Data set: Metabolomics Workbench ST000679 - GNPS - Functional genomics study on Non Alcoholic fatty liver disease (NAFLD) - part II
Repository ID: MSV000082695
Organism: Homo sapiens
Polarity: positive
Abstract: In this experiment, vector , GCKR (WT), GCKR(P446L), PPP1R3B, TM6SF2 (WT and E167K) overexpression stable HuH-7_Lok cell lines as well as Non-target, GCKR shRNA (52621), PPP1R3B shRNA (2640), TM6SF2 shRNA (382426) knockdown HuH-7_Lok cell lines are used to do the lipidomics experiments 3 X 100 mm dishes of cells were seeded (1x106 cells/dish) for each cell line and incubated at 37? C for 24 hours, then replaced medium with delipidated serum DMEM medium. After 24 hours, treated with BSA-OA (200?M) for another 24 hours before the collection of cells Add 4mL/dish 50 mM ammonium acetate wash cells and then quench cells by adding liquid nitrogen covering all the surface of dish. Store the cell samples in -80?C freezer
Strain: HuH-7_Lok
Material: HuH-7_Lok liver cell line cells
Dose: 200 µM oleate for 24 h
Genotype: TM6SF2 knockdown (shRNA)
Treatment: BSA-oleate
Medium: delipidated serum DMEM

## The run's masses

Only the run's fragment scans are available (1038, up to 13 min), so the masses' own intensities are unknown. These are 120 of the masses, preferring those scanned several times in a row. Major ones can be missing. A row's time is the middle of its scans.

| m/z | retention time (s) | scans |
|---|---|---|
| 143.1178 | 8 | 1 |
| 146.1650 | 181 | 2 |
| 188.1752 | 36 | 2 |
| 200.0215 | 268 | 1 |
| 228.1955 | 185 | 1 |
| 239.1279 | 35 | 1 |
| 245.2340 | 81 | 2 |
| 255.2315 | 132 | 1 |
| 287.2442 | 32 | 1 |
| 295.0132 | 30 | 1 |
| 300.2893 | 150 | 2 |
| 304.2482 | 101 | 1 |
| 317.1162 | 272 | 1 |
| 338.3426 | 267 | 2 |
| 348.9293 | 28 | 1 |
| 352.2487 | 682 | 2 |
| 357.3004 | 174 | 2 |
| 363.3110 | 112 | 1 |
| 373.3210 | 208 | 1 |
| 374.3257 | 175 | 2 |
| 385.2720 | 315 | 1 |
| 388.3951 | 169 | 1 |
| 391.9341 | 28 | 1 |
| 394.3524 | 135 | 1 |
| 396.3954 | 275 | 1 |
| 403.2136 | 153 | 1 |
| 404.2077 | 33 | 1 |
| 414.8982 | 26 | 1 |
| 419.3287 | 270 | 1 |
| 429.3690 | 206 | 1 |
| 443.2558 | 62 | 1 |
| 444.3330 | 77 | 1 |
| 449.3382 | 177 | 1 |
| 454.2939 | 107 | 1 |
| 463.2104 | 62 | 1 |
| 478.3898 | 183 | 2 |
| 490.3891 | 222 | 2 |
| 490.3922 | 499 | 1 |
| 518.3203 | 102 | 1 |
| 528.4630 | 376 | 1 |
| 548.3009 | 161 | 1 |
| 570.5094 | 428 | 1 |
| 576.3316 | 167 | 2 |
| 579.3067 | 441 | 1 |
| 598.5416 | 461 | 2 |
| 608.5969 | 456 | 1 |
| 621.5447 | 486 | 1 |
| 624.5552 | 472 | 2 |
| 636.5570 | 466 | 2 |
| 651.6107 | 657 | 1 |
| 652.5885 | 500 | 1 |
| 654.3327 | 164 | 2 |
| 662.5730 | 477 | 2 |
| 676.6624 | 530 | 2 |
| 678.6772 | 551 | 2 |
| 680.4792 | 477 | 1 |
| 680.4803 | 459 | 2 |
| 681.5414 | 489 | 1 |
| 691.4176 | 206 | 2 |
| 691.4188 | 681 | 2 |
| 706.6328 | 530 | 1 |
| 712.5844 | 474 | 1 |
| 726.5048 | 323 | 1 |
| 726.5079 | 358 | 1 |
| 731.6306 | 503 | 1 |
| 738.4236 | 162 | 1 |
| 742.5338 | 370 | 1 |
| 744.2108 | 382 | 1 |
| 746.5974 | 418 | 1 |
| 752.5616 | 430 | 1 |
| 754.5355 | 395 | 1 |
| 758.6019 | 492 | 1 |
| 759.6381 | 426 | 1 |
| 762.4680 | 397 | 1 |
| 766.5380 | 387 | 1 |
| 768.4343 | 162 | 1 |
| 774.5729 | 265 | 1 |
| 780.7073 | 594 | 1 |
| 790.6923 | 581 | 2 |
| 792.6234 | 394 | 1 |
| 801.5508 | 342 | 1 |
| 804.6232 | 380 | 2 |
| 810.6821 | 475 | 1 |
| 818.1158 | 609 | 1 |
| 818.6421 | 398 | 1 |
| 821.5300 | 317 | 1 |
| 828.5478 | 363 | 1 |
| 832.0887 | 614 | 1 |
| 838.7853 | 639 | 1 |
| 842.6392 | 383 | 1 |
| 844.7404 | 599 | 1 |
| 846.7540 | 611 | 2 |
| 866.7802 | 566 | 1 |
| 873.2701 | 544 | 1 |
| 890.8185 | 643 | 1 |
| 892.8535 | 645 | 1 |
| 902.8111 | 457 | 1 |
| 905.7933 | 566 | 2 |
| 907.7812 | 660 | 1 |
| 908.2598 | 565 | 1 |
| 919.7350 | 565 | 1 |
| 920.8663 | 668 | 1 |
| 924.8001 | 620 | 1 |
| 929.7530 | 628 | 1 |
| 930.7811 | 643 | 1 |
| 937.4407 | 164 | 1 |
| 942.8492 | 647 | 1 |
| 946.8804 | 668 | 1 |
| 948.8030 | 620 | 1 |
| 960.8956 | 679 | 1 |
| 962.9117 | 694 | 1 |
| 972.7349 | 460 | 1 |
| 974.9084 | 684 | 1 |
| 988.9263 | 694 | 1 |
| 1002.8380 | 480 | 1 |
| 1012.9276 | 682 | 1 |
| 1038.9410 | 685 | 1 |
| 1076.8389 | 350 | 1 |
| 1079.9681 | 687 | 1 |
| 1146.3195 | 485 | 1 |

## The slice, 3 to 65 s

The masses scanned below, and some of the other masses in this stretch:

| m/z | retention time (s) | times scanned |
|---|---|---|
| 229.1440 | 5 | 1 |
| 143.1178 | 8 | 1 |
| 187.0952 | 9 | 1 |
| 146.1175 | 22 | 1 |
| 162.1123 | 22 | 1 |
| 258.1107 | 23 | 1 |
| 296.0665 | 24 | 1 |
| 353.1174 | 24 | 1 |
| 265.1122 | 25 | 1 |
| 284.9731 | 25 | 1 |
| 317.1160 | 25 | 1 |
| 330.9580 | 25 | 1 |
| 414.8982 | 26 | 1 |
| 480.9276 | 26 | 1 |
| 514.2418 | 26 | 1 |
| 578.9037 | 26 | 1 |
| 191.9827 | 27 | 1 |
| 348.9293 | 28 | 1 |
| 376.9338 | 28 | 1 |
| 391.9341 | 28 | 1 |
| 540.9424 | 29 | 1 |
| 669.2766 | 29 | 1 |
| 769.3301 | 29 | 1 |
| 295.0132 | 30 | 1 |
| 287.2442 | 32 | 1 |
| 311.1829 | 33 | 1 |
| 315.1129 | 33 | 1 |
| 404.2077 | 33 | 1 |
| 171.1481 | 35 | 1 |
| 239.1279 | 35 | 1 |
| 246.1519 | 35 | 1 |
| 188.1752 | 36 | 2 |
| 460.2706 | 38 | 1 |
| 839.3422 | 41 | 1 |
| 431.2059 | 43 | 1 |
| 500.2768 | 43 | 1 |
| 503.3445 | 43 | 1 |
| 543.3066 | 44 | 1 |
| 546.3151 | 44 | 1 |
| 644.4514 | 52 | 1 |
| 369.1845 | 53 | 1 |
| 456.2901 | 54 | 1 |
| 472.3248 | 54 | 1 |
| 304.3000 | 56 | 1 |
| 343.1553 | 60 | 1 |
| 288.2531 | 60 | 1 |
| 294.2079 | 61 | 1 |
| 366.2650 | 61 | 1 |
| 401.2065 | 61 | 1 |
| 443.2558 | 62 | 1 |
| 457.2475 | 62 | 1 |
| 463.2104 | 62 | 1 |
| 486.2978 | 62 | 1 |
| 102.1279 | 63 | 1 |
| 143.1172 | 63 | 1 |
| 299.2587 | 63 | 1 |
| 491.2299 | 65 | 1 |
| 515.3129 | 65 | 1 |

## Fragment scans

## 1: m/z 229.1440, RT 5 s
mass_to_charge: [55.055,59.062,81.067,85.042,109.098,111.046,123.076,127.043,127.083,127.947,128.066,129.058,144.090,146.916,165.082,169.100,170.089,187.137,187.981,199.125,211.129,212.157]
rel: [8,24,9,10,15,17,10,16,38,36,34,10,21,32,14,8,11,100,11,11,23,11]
Tentative composition C12H21O4+. This spectrum alone may not be enough to confirm it. Much of the strong signal is not assigned to this ion.

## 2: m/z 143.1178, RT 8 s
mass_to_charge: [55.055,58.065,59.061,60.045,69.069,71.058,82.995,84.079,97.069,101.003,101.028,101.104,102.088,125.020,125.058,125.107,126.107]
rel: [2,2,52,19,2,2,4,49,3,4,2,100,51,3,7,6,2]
Low-mass fragments fit 60.045 C2H6NO+, 59.061 C2H7N2+.

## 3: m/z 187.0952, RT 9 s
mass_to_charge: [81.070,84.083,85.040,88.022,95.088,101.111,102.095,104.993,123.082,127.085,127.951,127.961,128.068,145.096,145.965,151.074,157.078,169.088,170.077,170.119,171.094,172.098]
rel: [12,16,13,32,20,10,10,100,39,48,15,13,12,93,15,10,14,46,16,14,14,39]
Tentative composition C9H15O4+. This spectrum alone may not be enough to confirm it.

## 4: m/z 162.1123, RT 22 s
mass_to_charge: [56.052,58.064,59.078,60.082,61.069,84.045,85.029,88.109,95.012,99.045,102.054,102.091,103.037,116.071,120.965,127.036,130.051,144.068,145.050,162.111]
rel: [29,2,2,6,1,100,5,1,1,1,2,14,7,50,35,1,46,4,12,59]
The ion is C7H16NO3+.
Fragment ions: m/z 60.082 C3H10N+ loss of C4H6O3; m/z 84.045 C4H6NO+; m/z 85.029 C4H5O2+; m/z 102.091 C5H12NO+ loss of C2H4O2; m/z 116.071 C5H10NO2+ loss of C2H6O; m/z 162.111 C7H16NO3+ precursor

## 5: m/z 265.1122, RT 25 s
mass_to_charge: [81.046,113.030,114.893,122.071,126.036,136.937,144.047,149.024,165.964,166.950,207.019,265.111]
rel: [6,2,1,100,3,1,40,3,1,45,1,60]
The ion is C12H17N4OS+. Likely class: Diazines.
Fragment ions: m/z 122.071 C6H8N3+ loss of C6H9NOS; m/z 144.047 C6H10NOS+ loss of C6H7N3; m/z 265.111 C12H17N4OS+ precursor

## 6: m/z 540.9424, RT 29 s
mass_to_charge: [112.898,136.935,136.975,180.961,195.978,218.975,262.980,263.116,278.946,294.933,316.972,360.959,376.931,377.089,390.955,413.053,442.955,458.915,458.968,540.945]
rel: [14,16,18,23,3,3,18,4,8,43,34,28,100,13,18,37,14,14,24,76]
Reads as inorganic or metal-containing ion.

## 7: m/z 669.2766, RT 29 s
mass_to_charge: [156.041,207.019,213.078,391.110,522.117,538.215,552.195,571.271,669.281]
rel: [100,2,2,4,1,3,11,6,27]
C26H46N4O14P+ fits the precursor's mass; [M+H]+ of C26H45N4O14P. Structure not assigned.
Fragment ions: m/z 156.041 C5H6N3O3+; m/z 552.195 C21H35N3O12P+ loss of C5H11NO2; m/z 669.281 C26H46N4O14P+ precursor

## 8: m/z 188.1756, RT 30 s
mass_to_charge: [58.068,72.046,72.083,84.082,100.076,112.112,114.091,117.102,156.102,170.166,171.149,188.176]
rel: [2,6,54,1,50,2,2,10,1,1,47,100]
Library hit: N1-Acetylspermidine; C9H21N3O; [M+H]+; CC(=O)NCCCNCCCCN.
Fragment ions: m/z 84.082 C5H10N+ loss of C4H12N2O; m/z 100.076 C5H10NO+ loss of C4H12N2; m/z 112.112 C7H14N+ loss of C2H8N2O; m/z 114.091 C6H12NO+ loss of C3H10N2; m/z 117.102 C5H13N2O+ loss of C4H9N; m/z 170.166 C9H20N3+ loss of H2O; m/z 171.149 C9H19N2O+ loss of NH3; m/z 188.176 C9H22N3O+ precursor

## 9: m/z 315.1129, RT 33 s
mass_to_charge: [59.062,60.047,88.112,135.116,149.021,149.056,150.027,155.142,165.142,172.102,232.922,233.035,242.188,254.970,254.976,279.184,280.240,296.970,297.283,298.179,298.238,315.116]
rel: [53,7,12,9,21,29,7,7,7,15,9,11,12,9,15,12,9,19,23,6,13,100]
Low-mass fragments fit 135.116 C10H15+, 88.112 C5H14N+.

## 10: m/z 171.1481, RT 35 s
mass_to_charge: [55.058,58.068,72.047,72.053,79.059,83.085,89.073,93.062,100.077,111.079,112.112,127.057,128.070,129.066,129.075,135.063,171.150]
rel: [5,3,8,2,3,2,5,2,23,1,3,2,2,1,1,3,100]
Comes out with scan 8, and the two masses fit one molecule, C9H21N3O, as [M+H]+ there and [M+H-NH3]+ here. So this ion is probably C9H19N2O+.
Fragment ions: m/z 83.085 C6H11+ loss of C3H8N2O; m/z 100.077 C5H10NO+ loss of C4H9N; m/z 112.112 C7H14N+ loss of C2H5NO; m/z 171.150 C9H19N2O+ precursor

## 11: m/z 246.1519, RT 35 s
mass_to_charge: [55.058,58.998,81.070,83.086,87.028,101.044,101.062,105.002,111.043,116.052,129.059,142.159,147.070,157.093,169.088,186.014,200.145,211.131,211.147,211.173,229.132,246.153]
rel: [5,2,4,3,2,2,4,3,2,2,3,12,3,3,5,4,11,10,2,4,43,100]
Tentative composition C12H24NO2S+.

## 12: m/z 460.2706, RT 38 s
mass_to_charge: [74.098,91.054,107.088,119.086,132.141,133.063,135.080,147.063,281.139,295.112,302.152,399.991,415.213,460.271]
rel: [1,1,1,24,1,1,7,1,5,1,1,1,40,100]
Tentative composition C26H38NO6+.
Fragment ions: m/z 119.086 C9H11+; m/z 135.080 C9H11O+; m/z 281.139 C15H21O5+ loss of C11H17NO; m/z 415.213 C24H31O6+ loss of C2H7N; m/z 460.271 C26H38NO6+ precursor

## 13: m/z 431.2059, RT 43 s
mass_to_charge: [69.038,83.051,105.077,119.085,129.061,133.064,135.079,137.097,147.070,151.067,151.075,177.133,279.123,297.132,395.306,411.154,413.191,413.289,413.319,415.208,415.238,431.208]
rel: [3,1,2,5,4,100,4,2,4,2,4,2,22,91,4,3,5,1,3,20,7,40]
C24H31O7+; most likely C24H30O7 as [M+H]+. No structure assigned.
Fragment ions: m/z 119.085 C9H11+; m/z 133.064 C9H9O+; m/z 279.123 C15H19O5+ loss of C9H12O2; m/z 297.132 C15H21O6+ loss of C9H10O; m/z 431.208 C24H31O7+ precursor

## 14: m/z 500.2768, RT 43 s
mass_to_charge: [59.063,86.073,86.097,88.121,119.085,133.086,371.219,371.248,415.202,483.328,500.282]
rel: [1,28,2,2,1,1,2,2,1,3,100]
Tentative formulas, best first: C25H43NO7P+, score 0.25. Low-mass fragments fit 86.097 C5H12N+.

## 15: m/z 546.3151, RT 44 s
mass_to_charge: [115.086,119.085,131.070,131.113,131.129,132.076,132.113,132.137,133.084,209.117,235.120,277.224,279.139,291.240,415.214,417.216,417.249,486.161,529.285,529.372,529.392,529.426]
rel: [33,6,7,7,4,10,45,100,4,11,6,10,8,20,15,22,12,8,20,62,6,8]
Low-mass fragments fit 132.137 C7H18NO+, 132.113 C5H14N3O+, 115.086 C5H11N2O+.

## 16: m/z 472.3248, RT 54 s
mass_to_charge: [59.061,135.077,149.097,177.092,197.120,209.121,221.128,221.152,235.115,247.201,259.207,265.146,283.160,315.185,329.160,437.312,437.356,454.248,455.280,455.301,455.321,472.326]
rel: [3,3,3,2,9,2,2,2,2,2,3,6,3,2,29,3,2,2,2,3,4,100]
Low-mass fragments fit 59.061 C2H7N2+.

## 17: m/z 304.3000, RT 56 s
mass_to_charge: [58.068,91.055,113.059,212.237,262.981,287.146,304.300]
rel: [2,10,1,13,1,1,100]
Benzododecinium, CCCCCCCCCCCC[N+](C)(C)Cc1ccccc1 or a close isomer (C21H38N, [M]+). Likely class: Benzene and substituted derivatives.
Fragment ions: m/z 91.055 C7H7+; m/z 212.237 C14H30N+ loss of C7H8; m/z 304.300 C21H38N+ precursor

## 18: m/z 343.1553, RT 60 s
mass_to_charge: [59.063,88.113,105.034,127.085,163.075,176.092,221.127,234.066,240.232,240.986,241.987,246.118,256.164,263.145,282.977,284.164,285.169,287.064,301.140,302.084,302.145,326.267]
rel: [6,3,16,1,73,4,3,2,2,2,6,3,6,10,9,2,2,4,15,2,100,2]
Tentative composition C20H23O5+.

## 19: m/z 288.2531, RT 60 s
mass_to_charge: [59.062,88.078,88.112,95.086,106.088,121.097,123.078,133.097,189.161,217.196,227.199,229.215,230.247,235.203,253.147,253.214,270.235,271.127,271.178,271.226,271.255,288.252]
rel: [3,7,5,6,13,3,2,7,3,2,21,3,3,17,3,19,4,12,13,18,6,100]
Tentative composition C16H34NO3+.

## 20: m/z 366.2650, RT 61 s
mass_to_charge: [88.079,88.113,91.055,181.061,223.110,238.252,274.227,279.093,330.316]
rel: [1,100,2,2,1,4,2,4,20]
Tentative composition C21H36NO4+.
Fragment ions: m/z 88.113 C5H14N+; m/z 238.252 C16H32N+ loss of C5H4O4

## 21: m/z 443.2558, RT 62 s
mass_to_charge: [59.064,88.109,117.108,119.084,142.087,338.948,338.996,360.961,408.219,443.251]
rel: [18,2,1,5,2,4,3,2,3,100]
Losses from the precursor: H2O + NH3 to 408.219. Low-mass fragments fit 142.087 C7H12NO2+.

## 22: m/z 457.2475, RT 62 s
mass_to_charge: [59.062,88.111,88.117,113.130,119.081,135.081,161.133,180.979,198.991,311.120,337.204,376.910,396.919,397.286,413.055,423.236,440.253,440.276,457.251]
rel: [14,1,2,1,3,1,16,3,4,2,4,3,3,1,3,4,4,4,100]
Low-mass fragments fit 161.133 C12H17+, 119.081 C4H11N2O2+.

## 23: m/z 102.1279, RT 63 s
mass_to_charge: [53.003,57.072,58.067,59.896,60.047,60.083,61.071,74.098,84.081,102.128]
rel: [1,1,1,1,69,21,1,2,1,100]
Tentative composition C6H16N+.

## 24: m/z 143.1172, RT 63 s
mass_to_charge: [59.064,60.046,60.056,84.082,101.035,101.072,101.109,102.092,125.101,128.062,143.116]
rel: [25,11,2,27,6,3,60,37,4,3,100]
The ion is C7H15N2O+.

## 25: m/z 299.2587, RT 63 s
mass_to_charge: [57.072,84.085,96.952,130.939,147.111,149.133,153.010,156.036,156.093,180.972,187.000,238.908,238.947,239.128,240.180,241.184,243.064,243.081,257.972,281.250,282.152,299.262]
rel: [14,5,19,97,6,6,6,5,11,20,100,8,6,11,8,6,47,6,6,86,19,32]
The ion is C18H35O3+. A better scan would help confirm this.

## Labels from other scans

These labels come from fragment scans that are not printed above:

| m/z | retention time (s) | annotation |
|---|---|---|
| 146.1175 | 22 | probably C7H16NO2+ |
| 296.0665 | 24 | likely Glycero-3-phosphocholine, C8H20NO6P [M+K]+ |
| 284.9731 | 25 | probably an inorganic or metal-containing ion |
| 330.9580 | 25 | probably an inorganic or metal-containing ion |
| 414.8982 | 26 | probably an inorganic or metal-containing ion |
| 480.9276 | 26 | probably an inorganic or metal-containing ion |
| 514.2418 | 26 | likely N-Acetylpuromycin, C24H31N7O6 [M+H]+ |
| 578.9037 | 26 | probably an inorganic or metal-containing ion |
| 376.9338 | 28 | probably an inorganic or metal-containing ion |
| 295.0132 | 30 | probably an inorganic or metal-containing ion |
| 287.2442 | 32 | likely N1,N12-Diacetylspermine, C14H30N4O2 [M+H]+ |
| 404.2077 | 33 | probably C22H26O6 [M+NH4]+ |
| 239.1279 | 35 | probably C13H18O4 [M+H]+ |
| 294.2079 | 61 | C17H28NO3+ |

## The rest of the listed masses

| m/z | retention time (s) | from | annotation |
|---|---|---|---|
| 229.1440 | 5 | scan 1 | tentatively C12H21O4+ (the spectrum may be mixed) |
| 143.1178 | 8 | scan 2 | unlabelled |
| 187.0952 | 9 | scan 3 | tentatively C9H15O4+ |
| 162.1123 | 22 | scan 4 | C7H16NO3+ |
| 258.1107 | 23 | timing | probably [M+H]+ of the molecule that gives 296.0665 (likely Glycero-3-phosphocholine) |
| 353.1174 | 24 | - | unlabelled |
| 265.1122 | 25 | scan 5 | C12H17N4OS+ |
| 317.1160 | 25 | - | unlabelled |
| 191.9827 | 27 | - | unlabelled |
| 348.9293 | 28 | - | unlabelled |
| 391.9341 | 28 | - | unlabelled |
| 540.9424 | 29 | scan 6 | probably an inorganic or metal-containing ion |
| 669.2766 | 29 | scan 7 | probably C26H45N4O14P [M+H]+ |
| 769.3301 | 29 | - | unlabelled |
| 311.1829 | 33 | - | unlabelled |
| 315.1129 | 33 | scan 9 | unlabelled |
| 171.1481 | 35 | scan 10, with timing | probably [M+H-NH3]+ of the molecule that gives 188.1752 (putatively N1-Acetylspermidine) |
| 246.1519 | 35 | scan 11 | tentatively C12H24NO2S+ |
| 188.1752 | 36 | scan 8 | putatively N1-Acetylspermidine, C9H21N3O [M+H]+ |
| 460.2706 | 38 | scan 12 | tentatively C26H38NO6+ |
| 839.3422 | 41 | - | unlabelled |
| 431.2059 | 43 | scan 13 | probably C24H30O7 [M+H]+ |
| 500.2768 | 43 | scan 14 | unlabelled |
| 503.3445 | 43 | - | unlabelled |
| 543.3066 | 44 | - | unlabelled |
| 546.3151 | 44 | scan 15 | unlabelled |
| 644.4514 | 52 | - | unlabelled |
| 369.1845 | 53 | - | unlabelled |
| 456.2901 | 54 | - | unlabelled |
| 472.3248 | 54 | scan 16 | unlabelled |
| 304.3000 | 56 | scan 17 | Benzododecinium or an isomer, C21H38N [M]+, usually a lab contaminant |
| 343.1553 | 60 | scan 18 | tentatively C20H23O5+ |
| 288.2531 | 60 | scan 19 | tentatively C16H34NO3+ |
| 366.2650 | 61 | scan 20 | tentatively C21H36NO4+ |
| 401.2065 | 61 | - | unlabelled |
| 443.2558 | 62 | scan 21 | unlabelled |
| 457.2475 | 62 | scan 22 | unlabelled |
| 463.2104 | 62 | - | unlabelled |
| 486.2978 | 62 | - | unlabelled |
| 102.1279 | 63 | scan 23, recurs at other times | tentatively C6H16N+ (perhaps background, or a peak's tail) |
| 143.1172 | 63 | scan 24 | probably C7H15N2O+ |
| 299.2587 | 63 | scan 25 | probably C18H35O3+ |
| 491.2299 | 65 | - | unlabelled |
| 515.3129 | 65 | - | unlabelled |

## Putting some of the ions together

- At 24 s, 2 masses probably come from one molecule, likely Glycero-3-phosphocholine (C8H20NO6P): 296.0665 [M+K]+ and 258.1107 [M+H]+.
- At 36 s, 2 masses probably come from one molecule, putatively N1-Acetylspermidine (C9H21N3O): 188.1752 [M+H]+ and 171.1481 [M+H-NH3]+.